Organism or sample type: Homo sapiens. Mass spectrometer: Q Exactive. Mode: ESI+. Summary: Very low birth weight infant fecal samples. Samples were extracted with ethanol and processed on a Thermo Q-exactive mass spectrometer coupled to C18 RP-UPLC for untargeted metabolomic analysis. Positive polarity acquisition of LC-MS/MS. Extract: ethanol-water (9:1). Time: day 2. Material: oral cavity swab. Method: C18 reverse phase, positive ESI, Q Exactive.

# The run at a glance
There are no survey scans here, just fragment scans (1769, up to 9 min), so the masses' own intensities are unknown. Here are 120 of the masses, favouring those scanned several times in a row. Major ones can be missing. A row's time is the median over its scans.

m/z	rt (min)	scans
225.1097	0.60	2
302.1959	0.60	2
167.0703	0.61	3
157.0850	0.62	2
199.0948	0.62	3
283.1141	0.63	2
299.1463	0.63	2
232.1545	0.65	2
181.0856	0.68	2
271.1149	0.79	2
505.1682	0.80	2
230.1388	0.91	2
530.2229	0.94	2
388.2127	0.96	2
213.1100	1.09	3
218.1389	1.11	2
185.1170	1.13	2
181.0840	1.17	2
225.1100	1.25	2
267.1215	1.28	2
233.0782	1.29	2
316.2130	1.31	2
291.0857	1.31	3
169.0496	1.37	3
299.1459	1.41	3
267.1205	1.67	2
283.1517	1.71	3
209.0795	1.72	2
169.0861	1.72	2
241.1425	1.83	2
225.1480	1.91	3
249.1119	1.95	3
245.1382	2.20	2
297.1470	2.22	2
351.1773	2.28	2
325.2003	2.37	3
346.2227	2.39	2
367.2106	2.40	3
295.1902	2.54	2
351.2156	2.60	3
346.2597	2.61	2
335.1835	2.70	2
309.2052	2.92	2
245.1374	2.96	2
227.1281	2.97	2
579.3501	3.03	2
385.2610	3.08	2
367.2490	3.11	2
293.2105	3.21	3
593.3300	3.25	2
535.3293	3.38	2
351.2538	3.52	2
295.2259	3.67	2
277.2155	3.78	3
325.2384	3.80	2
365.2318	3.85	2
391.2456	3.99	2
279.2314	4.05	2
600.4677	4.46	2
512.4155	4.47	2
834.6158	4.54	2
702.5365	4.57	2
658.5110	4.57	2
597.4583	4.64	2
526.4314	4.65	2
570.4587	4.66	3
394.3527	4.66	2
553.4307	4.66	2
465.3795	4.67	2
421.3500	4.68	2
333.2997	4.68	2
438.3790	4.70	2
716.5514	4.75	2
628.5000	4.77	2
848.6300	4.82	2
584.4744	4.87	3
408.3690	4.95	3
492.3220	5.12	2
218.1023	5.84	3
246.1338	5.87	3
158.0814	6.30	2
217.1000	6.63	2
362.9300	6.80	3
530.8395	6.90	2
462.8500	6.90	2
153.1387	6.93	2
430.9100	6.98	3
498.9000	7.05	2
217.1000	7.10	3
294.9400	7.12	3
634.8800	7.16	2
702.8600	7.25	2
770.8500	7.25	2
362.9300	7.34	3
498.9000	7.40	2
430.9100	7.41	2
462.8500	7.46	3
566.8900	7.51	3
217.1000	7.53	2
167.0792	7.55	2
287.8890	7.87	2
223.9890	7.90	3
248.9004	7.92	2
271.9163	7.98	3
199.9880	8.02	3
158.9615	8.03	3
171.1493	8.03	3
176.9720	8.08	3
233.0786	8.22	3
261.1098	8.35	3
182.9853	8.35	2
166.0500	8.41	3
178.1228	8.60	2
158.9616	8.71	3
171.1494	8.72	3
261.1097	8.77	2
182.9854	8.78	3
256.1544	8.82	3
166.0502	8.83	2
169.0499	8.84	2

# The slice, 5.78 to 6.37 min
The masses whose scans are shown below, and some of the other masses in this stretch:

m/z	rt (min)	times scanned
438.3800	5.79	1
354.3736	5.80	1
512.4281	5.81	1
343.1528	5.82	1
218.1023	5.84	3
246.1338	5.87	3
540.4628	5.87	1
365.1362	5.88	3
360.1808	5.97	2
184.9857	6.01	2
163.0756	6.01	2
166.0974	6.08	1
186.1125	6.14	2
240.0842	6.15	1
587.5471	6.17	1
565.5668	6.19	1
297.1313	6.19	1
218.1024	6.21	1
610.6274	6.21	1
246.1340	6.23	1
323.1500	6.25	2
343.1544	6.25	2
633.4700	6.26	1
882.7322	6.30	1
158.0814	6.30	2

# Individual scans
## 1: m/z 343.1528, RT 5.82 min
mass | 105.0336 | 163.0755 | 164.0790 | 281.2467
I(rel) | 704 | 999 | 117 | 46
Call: Tentatively Di(propylene glycol) dibenzoate, CC(COCC(C)OC(=O)c1ccccc1)OC(=O)c1ccccc1 (C20H22O5, [M+H]+). A better scan would help confirm this.
Possible structures for C20H22O5 [M+H]+ (probability):
  Di(propylene glycol) dibenzoate, CC(COCC(C)OC(=O)c1ccccc1)OC(=O)c1ccccc1 (55%)
  2-(2-benzoyloxypropoxy)propyl benzoate, CC(COC(=O)c1ccccc1)OCC(C)OC(=O)c1ccccc1 (9%)
  3-(3-benzoyloxypropoxy)propyl benzoate, O=C(OCCCOCCCOC(=O)c1ccccc1)c1ccccc1 (8%)
  2-(1-benzoyloxypropan-2-yloxy)propyl benzoate, CC(COC(=O)c1ccccc1)OC(C)COC(=O)c1ccccc1 (7%)
  something else (21%)
Peaks:
  105.0336 C7H5O+
  163.0755 C10H11O2+

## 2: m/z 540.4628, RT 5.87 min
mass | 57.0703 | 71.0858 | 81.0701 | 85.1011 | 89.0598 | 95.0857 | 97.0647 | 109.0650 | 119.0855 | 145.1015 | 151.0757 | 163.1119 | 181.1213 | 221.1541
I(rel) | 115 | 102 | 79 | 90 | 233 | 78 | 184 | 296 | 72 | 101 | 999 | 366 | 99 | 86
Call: Tentative composition C32H62NO5+. This ion alone may not settle the call.
Peaks:
  57.0703 C4H9+
  71.0858 C5H11+
  81.0701 C6H9+
  85.1011 C6H13+
  95.0857 C7H11+
  97.0647 C6H9O+
  109.0650 C7H9O+
  119.0855 C9H11+
  145.1015 C11H13+
  151.0757 C9H11O2+
  163.1119 C11H15O+
  181.1213 C11H17O2+
  221.1541 C14H21O2+

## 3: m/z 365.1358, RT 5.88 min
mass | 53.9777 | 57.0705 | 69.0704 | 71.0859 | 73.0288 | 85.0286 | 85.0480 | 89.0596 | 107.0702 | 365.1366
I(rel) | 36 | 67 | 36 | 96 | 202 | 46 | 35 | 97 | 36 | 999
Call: Tentatively Di(propylene glycol) dibenzoate, CC(COCC(C)OC(=O)c1ccccc1)OC(=O)c1ccccc1 (C20H22O5, [M+Na]+). Likely class: Benzene and substituted derivatives. This ion alone may not settle the call.
Peaks:
  57.0705 C4H9+
  69.0704 C5H9+
  71.0859 C5H11+
  73.0288 C3H5O2+
  85.0286 C4H5O2+
  107.0702 C4H11O3+
  365.1366 C20H22NaO5+ (precursor)

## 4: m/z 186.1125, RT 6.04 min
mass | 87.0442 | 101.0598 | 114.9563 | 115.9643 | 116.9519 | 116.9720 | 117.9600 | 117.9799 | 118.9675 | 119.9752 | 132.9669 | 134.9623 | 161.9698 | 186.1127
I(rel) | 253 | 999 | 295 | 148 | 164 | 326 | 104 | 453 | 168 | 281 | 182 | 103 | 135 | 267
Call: Tentative composition C9H16NO3+. Much of the strong signal is not assigned to this ion.

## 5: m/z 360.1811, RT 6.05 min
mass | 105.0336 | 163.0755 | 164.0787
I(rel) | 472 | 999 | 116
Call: Tentatively Di(propylene glycol) dibenzoate, CC(COCC(C)OC(=O)c1ccccc1)OC(=O)c1ccccc1 (C20H22O5, [M+NH4]+). Likely class: Benzene and substituted derivatives.
Possible structures for C20H22O5 [M+NH4]+ (probability):
  Di(propylene glycol) dibenzoate, CC(COCC(C)OC(=O)c1ccccc1)OC(=O)c1ccccc1 (63%)
  2-(2-benzoyloxypropoxy)propyl benzoate, CC(COC(=O)c1ccccc1)OCC(C)OC(=O)c1ccccc1 (14%)
  2-(1-benzoyloxypropan-2-yloxy)propyl benzoate, CC(COC(=O)c1ccccc1)OC(C)COC(=O)c1ccccc1 (6%)
  3-(3-benzoyloxypropoxy)propyl benzoate, O=C(OCCCOCCCOC(=O)c1ccccc1)c1ccccc1 (4%)
  something else (13%)
Peaks:
  105.0336 C7H5O+
  163.0755 C10H11O2+

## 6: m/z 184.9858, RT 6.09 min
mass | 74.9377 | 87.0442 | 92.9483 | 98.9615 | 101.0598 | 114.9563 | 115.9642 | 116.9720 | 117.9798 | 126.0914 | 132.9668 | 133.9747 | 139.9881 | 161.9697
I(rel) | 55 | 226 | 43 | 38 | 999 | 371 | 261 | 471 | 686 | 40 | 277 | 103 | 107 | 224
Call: Likely inorganic or metal-containing ion.

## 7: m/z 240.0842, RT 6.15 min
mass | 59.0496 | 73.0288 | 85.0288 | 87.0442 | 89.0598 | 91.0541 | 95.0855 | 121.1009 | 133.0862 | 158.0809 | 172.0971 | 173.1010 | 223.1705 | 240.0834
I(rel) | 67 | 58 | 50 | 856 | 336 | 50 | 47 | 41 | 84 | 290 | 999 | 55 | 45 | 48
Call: Likely formula C9H15NO5 ([M+Na]+, ion C9H15NNaO5+). This ion alone may not settle the call.
Peaks:
  59.0496 C3H7O+
  73.0288 C3H5O2+
  85.0288 C4H5O2+
  87.0442 C4H7O2+
  89.0598 C4H9O2+
  91.0541 C7H7+
  95.0855 C7H11+
  133.0862 C6H13O3+
  158.0809 C7H12NO3+ (C2H3NaO2 lost)
  172.0971 C8H14NO3+ (CHNaO2 lost)
  240.0834 C9H15NNaO5+ (precursor)

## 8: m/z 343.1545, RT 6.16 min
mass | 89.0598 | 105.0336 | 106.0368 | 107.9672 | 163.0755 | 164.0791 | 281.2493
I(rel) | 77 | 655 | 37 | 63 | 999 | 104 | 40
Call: Tentatively Di(propylene glycol) dibenzoate, CC(COCC(C)OC(=O)c1ccccc1)OC(=O)c1ccccc1 (C20H22O5, [M+H]+). Likely class: Benzene and substituted derivatives.
Possible structures for C20H22O5 [M+H]+ (probability):
  Di(propylene glycol) dibenzoate, CC(COCC(C)OC(=O)c1ccccc1)OC(=O)c1ccccc1 (60%)
  2-(2-benzoyloxypropoxy)propyl benzoate, CC(COC(=O)c1ccccc1)OCC(C)OC(=O)c1ccccc1 (11%)
  3-(3-benzoyloxypropoxy)propyl benzoate, O=C(OCCCOCCCOC(=O)c1ccccc1)c1ccccc1 (10%)
  2-(1-benzoyloxypropan-2-yloxy)propyl benzoate, CC(COC(=O)c1ccccc1)OC(C)COC(=O)c1ccccc1 (9%)
  something else (10%)
Peaks:
  105.0336 C7H5O+
  163.0755 C10H11O2+

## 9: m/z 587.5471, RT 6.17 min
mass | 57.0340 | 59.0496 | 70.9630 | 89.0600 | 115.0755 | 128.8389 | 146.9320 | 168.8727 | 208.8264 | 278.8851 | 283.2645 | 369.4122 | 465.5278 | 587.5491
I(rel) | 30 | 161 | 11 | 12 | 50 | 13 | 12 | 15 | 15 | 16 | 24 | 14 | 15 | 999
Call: [M+Na]+ of C36H72N2O2; probably N-[2-(hexadecanoylamino)ethyl]octadecanamide, CCCCCCCCCCCCCCCCCC(=O)NCCNC(=O)CCCCCCCCCCCCCCC or a near isomer. Likely class: Fatty Acyls. This ion alone may not settle the call.
Peaks:
  57.0340 C3H5O+
  59.0496 C3H7O+
  115.0755 C6H11O2+
  283.2645 C18H35O2+
  587.5491 C36H72N2NaO2+ (precursor)

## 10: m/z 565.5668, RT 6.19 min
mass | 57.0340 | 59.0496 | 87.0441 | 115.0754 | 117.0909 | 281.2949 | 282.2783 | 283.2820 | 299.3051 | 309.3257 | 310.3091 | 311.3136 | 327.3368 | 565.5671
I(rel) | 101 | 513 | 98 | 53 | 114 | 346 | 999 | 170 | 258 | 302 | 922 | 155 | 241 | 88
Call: Appears at about the same time as scan 9, and together they fit one molecule, C36H72N2O2, as [M+Na]+ there and [M+H]+ here. [M+H]+ of C36H72N2O2; probably N-[2-(hexadecanoylamino)ethyl]octadecanamide, CCCCCCCCCCCCCCCCCC(=O)NCCNC(=O)CCCCCCCCCCCCCCC or a near isomer. Likely class: Fatty Acyls.
Peaks:
  57.0340 C3H5O+
  59.0496 C3H7O+
  87.0441 C4H7O2+
  115.0754 C6H11O2+
  117.0909 C6H13O2+
  281.2949 C18H37N2+
  282.2783 C18H36NO+
  299.3051 C18H39N2O+
  309.3257 C20H41N2+
  310.3091 C20H40NO+
  327.3368 C20H43N2O+
  565.5671 C36H73N2O2+ (precursor)

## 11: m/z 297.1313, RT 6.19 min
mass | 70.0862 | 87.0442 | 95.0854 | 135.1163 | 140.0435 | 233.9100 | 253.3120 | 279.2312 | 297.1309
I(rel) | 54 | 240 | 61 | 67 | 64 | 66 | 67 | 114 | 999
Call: Low-mass fragments fit 135.1163 C10H15+, 95.0854 C7H11+, 87.0442 C4H7O2+. No formula scored well. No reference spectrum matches.

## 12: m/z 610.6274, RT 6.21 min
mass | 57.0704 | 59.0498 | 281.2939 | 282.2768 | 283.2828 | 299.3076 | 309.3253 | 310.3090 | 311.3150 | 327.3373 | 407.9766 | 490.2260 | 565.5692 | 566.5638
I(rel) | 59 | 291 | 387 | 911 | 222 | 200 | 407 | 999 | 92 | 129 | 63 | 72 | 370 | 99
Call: Tentative composition C38H80N3O2+. This ion alone may not settle the call.
Peaks:
  57.0704 C4H9+
  59.0498 C3H7O+
  281.2939 C18H37N2+
  299.3076 C18H39N2O+
  309.3253 C20H41N2+
  310.3090 C20H40NO+
  327.3373 C20H43N2O+
  565.5692 C36H73N2O2+ (C2H7N lost)
  566.5638 C35H72N3O2+ (C3H8 lost)

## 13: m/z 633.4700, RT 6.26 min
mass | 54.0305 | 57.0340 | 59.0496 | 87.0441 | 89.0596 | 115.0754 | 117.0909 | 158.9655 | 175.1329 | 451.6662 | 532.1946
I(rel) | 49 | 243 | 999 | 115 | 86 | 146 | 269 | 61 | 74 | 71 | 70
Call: Low-mass fragments fit 89.0596 C4H9O2+, 87.0441 C4H7O2+, 59.0496 C3H7O+, 57.0340 C3H5O+. Candidate ion formulas, none certain: C38H65O7+, score 0.27; C36H66NaO7+, score 0.26. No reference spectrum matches.

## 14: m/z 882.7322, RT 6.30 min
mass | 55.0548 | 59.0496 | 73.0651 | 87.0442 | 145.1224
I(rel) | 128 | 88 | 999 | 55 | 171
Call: Low-mass fragments fit 87.0442 C4H7O2+, 59.0496 C3H7O+, 55.0548 C4H7+. No formula scored well. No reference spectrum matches.

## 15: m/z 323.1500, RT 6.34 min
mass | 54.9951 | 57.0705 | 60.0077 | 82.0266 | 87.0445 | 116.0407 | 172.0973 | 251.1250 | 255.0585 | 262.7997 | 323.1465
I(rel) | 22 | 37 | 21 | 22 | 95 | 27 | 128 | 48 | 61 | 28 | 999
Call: Low-mass fragments fit 87.0445 C4H7O2+, 57.0705 C4H9+. No formula scored well. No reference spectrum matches.

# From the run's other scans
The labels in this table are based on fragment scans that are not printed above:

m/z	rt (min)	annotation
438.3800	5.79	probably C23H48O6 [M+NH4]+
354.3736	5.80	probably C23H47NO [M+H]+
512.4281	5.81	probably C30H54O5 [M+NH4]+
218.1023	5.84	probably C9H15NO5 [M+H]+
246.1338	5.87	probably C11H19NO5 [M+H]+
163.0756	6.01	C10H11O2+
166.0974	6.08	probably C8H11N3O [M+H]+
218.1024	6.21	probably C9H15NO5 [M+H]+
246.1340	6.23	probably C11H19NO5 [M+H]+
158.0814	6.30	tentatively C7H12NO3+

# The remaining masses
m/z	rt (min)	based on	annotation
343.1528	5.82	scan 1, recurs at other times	tentatively Di(propylene glycol) dibenzoate, C20H22O5 [M+H]+, usually a lab contaminant (perhaps background, or a peak's tail)
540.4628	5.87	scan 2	tentatively C32H62NO5+
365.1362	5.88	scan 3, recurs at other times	tentatively Di(propylene glycol) dibenzoate, C20H22O5 [M+Na]+, usually a lab contaminant (perhaps background, or a peak's tail)
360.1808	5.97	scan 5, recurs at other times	tentatively Di(propylene glycol) dibenzoate, C20H22O5 [M+NH4]+, usually a lab contaminant (perhaps background, or a peak's tail)
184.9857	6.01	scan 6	probably an inorganic or metal-containing ion
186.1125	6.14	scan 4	tentatively C9H16NO3+ (the spectrum may be mixed)
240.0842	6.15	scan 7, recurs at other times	probably C9H15NO5 [M+Na]+ (perhaps background, or a peak's tail)
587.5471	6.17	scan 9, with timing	probably [M+Na]+ of the molecule that gives 565.5668 (likely N-[2-(hexadecanoylamino)ethyl]octadecanamide or an isomer), usually a lab contaminant
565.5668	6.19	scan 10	likely N-[2-(hexadecanoylamino)ethyl]octadecanamide or an isomer, C36H72N2O2 [M+H]+, usually a lab contaminant
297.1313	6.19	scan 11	unknown
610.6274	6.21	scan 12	tentatively C38H80N3O2+
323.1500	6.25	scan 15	unknown
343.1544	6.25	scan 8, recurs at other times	tentatively Di(propylene glycol) dibenzoate, C20H22O5 [M+H]+, usually a lab contaminant (perhaps background, or a peak's tail)
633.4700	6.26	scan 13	unknown
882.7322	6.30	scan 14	unknown

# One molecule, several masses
- At 6.19 min, 2 masses probably come from one molecule, likely N-[2-(hexadecanoylamino)ethyl]octadecanamide or an isomer (C36H72N2O2), usually a lab contaminant: 565.5668 [M+H]+ and 587.5471 [M+Na]+.